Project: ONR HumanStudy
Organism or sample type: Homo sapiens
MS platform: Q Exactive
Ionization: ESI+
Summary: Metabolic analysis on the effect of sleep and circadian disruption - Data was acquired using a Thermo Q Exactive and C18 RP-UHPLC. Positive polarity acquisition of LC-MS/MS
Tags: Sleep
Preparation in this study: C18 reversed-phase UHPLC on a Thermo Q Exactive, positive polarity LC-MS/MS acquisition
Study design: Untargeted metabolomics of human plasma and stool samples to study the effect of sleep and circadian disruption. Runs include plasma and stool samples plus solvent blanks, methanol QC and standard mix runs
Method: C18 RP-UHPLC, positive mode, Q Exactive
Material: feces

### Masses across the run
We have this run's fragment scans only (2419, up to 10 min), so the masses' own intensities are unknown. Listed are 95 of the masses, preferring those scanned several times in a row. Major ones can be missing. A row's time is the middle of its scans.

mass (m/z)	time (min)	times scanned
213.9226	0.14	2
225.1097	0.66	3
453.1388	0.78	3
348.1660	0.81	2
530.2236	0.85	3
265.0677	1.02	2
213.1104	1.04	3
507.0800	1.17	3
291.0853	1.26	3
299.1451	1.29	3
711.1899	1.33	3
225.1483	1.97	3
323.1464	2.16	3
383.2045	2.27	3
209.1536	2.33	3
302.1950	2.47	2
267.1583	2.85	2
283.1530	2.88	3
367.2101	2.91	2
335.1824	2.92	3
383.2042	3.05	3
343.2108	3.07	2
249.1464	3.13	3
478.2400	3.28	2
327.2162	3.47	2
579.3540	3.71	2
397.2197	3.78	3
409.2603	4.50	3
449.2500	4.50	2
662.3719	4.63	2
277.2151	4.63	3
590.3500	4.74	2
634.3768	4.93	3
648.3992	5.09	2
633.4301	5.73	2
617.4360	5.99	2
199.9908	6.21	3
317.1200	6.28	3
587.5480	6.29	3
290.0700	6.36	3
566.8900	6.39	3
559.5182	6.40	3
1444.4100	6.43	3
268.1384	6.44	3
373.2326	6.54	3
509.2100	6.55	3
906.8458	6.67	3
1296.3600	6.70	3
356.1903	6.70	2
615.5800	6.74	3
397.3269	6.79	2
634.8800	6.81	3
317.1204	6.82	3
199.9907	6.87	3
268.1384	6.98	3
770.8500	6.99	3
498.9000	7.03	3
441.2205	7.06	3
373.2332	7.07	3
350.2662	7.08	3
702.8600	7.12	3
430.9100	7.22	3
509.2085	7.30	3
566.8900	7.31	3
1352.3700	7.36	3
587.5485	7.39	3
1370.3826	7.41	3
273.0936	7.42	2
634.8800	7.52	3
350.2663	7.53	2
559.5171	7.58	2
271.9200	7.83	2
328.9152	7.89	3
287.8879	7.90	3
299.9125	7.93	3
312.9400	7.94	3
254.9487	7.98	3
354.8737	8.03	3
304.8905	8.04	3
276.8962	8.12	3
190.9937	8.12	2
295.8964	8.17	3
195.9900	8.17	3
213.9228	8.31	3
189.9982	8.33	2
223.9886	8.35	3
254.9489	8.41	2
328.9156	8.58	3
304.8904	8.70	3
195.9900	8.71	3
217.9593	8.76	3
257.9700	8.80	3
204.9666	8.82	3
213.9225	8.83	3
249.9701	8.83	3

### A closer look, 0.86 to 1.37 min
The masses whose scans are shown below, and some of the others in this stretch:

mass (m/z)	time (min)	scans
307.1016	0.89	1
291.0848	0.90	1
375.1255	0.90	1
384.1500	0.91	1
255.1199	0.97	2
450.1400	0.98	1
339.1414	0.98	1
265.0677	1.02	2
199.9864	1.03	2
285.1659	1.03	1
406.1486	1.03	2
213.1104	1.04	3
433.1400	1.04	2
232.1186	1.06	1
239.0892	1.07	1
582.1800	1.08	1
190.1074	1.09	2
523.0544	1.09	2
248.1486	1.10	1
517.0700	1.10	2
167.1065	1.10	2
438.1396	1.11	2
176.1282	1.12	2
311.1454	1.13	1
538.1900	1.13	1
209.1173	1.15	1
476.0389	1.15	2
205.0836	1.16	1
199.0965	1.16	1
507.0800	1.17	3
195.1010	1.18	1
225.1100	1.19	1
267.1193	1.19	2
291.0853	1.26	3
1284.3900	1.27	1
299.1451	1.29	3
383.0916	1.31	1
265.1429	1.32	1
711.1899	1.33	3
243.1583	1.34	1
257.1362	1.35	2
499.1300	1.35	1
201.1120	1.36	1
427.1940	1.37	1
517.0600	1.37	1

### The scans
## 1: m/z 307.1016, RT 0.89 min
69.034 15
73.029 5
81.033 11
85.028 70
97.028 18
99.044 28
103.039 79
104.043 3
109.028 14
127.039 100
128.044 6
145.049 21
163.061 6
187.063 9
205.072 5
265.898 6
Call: Ion formula C12H19O9+; adduct and structure open. (p = 1.00).
Peak assignments:
69.034: C4H5O+
73.029: C3H5O2+
81.033: C5H5O+
85.028: C4H5O2+
97.028: C5H5O2+
99.044: C5H7O2+
103.039: C4H7O3+
109.028: C6H5O2+
127.039: C6H7O3+
145.049: C6H9O4+
163.061: C6H11O5+
205.072: C8H13O6+

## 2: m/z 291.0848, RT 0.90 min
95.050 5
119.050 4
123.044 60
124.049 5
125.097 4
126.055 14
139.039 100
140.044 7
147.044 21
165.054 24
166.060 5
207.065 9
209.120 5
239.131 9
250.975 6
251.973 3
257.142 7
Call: [M+H]+ of C15H14O6. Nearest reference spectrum epicatechin, Oc1cc(O)c2c(c1)OC(c1ccc(O)c(O)c1)C(O)C2; the fit is partial, so an isomer is as likely. Alternative with the same formula: 3`,4,4`,5,7-Pentahydroxyflavan (Oc1cc(O)c2c(c1)OC(c1ccc(O)c(O)c1)CC2O).
Peak assignments:
95.050: C6H7O+
119.050: C8H7O+
123.044: C7H7O2+
139.039: C7H7O3+
147.044: C9H7O2+
165.054: C9H9O3+
207.065: C11H11O4+ (loss of C4H4O2)

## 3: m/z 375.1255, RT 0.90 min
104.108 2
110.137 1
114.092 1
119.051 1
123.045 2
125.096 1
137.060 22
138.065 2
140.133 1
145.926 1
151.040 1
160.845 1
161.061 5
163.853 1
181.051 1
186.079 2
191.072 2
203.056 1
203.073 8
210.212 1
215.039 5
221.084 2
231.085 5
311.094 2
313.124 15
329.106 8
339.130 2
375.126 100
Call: Likely formula C14H24O10 ([M+Na]+, ion C14H24NaO10+). Another ion of the same compound would help confirm this. (p = 0.93).
Peak assignments:
123.045: C7H7O2+
137.060: C8H9O2+
151.040: C8H7O3+
191.072: C11H11O3+
203.056: C8H11O6+
215.039: C5H11O9+
311.094: C9H20NaO10+ (loss of C5H4)
313.124: C13H22NaO7+ (loss of CH2O3)
339.130: C13H23O10+ (loss of CHNa)
375.126: C14H24NaO10+ precursor

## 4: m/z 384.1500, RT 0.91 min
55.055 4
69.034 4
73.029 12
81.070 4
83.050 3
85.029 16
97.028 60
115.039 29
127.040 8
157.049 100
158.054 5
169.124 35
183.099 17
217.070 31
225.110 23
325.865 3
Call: Likely formula C14H22O11 ([M+NH4]+, ion C14H26NO11+). (p = 0.96).
Peak assignments:
69.034: C4H5O+
73.029: C3H5O2+
81.070: C6H9+
85.029: C4H5O2+
97.028: C5H5O2+
115.039: C5H7O3+
127.040: C6H7O3+
157.049: C7H9O4+
217.070: C9H13O6+

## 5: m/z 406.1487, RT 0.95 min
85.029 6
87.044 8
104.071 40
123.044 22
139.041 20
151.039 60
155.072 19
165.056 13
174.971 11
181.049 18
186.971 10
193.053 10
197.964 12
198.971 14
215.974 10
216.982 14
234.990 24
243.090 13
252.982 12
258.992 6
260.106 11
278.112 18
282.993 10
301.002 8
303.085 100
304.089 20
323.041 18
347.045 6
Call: Likely formula C20H23NO8 ([M+H]+, ion C20H24NO8+). This scan alone may not settle the call. (p = 0.87).
Peak assignments:
85.029: C4H5O2+
87.044: C4H7O2+
104.071: C4H10NO2+
123.044: C7H7O2+
151.039: C8H7O3+
155.072: C11H9N+•
165.056: C12H7N+•
181.049: C9H9O4+
193.053: C13H7NO+•
243.090: C14H13NO3+•
260.106: C18H14NO+
303.085: C16H15O6+
Chance of each structure for C20H23NO8 [M+H]+:
0.18 O=C(O)CCCNCc1c(O)cc(O)c2c1OC(c1ccc(O)c(O)c1)C(O)C2 (in silico)
0.82 not listed

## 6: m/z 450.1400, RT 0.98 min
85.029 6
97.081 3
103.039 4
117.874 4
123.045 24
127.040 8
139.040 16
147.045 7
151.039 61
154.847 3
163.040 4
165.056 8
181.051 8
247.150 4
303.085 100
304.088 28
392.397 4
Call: Best ion formula, uncertain: C21H24NO10+. (p = 0.52).
Peak assignments:
85.029: C4H5O2+
123.045: C7H7O2+
127.040: C6H7O3+
147.045: C9H7O2+
151.039: C8H7O3+
303.085: C16H15O6+

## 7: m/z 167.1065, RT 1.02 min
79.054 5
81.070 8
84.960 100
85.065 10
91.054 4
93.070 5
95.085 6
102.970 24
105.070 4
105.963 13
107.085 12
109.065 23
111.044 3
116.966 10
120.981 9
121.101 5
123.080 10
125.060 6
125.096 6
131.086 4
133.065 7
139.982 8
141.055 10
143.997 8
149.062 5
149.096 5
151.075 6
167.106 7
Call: Likely formula C10H14O2 ([M+H]+, ion C10H15O2+). Much of the strong signal is not assigned to this ion.

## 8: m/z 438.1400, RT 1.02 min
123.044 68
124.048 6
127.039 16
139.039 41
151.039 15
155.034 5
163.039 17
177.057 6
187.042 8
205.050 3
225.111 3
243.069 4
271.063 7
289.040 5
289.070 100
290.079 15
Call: Likely formula C20H20O10 ([M+NH4]+, ion C20H24NO10+). (p = 0.97).
Peak assignments:
123.044: C7H7O2+
127.039: C6H7O3+
139.039: C7H7O3+
151.039: C8H7O3+
155.034: C7H7O4+
163.039: C9H7O3+
289.070: C15H13O6+
290.079: C15H14O6+•

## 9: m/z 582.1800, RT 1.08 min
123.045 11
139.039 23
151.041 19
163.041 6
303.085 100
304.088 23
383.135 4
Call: Low-mass fragments fit 123.045 C7H7O2+. Formula candidates: C26H32NO14+, score 0.34. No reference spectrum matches.

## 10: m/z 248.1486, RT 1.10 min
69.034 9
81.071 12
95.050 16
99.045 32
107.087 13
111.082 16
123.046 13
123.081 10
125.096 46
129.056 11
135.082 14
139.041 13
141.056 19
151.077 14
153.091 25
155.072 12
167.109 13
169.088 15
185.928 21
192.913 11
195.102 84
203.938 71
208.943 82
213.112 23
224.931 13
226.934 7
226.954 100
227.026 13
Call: Likely formula C11H18O5 ([M+NH4]+, ion C11H22NO5+). Much of the strong signal is not assigned to this ion.

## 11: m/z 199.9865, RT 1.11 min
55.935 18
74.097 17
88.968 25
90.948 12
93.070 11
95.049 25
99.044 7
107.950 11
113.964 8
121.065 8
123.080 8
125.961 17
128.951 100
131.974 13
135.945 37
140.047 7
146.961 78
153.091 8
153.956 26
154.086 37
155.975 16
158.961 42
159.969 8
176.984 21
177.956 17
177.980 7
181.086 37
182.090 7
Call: Likely iron adduct ion: FeC5H8N2O3+. This scan alone may not settle the call. (p = 0.94)

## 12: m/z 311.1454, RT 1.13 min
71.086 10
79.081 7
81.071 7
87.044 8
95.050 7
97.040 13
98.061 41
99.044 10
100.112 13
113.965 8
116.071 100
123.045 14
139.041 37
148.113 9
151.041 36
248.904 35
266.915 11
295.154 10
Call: Low-mass fragments fit 123.045 C7H7O2+, 116.071 C5H10NO2+, 100.112 C6H14N+, 99.044 C5H7O2+, 98.061 C5H8NO+, 97.040 C4H5N2O+, 95.050 C6H7O+, 87.044 C4H7O2+, 81.071 C6H9+, 71.086 C5H11+. No confident formula. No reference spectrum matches.

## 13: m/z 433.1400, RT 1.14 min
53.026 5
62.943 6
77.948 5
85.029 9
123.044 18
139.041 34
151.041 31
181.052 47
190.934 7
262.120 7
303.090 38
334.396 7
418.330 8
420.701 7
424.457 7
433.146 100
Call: Low-mass fragments fit 85.029 C4H5O2+. Formula candidates: C24H21N2O6+, score 0.09. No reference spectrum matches.

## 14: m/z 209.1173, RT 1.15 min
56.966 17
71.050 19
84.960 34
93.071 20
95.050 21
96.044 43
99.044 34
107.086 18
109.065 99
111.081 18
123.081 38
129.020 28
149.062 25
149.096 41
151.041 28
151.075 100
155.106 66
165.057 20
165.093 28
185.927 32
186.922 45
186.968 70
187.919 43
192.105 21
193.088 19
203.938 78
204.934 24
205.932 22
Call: Ion formula C12H17O3+; adduct and structure open. This scan alone may not settle the call.

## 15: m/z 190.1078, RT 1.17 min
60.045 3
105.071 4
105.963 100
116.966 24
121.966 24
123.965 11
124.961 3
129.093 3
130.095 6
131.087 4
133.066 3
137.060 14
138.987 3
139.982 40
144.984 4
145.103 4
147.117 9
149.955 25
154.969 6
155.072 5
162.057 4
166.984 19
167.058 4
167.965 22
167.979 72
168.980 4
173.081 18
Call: Likely formula C8H12O4 ([M+NH4]+, ion C8H16NO4+). Much of the strong signal is not assigned to this ion.

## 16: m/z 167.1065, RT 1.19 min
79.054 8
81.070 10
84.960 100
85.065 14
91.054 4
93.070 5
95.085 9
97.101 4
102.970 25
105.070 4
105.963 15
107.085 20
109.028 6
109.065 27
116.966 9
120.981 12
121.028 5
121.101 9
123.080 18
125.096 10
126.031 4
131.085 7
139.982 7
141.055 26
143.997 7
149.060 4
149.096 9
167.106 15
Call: Likely formula C10H14O2 ([M+H]+, ion C10H15O2+). Much of the strong signal is not assigned to this ion.

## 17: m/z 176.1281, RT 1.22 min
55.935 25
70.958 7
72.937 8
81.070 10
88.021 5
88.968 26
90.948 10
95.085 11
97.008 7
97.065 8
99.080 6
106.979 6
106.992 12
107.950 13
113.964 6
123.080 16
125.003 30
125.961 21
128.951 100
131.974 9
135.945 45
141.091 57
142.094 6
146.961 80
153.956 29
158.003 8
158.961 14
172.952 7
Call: Likely formula C8H14O3 ([M+NH4]+, ion C8H18NO3+). Much of the strong signal is not assigned to this ion.

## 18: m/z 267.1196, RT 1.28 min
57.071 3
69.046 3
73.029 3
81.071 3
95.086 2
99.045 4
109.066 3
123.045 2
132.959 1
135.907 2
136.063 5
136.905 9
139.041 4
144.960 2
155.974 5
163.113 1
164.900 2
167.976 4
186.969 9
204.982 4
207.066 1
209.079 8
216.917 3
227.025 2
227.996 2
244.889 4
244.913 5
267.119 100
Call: Best ion formula, uncertain: C12H20NaO5+. This scan alone may not settle the call.

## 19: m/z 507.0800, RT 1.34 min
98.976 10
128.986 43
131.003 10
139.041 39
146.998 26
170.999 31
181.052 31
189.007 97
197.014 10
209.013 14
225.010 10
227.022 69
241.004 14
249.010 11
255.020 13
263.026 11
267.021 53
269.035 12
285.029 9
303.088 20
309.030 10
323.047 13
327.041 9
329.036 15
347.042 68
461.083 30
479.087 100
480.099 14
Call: Likely metal adduct ion. (p = 0.75)

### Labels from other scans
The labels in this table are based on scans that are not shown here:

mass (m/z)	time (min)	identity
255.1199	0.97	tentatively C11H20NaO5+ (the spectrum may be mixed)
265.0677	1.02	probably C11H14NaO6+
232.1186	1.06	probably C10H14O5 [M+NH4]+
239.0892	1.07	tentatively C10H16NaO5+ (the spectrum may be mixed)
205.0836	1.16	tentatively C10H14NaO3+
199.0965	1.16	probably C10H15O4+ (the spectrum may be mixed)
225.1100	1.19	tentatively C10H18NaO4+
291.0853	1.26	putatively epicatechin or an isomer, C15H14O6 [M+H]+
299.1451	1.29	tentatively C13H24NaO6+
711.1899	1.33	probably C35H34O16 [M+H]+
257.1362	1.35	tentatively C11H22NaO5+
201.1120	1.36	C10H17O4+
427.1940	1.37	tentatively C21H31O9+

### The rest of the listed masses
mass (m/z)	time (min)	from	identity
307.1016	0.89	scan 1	C12H19O9+
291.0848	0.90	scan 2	tentatively epicatechin or an isomer, C15H14O6 [M+H]+
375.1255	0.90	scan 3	probably C14H24O10 [M+Na]+
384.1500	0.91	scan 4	probably C14H22O11 [M+NH4]+
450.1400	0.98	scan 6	tentatively C21H24NO10+
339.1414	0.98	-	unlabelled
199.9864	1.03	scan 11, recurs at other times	probably an iron adduct ion (perhaps background, or a peak's tail)
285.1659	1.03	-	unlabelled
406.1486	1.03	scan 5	probably C20H23NO8 [M+H]+
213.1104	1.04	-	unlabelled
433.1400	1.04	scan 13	unlabelled
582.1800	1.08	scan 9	unlabelled
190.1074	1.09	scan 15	probably C8H12O4 [M+NH4]+ (the spectrum may be mixed)
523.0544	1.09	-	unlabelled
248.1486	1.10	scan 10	probably C11H18O5 [M+NH4]+ (the spectrum may be mixed)
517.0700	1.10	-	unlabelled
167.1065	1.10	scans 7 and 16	probably C10H14O2 [M+H]+ (the spectrum may be mixed)
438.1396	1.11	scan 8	probably C20H20O10 [M+NH4]+
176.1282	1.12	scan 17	probably C8H14O3 [M+NH4]+ (the spectrum may be mixed)
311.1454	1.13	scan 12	unlabelled
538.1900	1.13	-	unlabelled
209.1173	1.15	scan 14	probably C12H17O3+
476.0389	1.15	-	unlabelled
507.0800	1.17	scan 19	probably a metal adduct ion
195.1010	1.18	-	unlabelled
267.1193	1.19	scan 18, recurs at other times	tentatively C12H20NaO5+ (perhaps background, or a peak's tail)
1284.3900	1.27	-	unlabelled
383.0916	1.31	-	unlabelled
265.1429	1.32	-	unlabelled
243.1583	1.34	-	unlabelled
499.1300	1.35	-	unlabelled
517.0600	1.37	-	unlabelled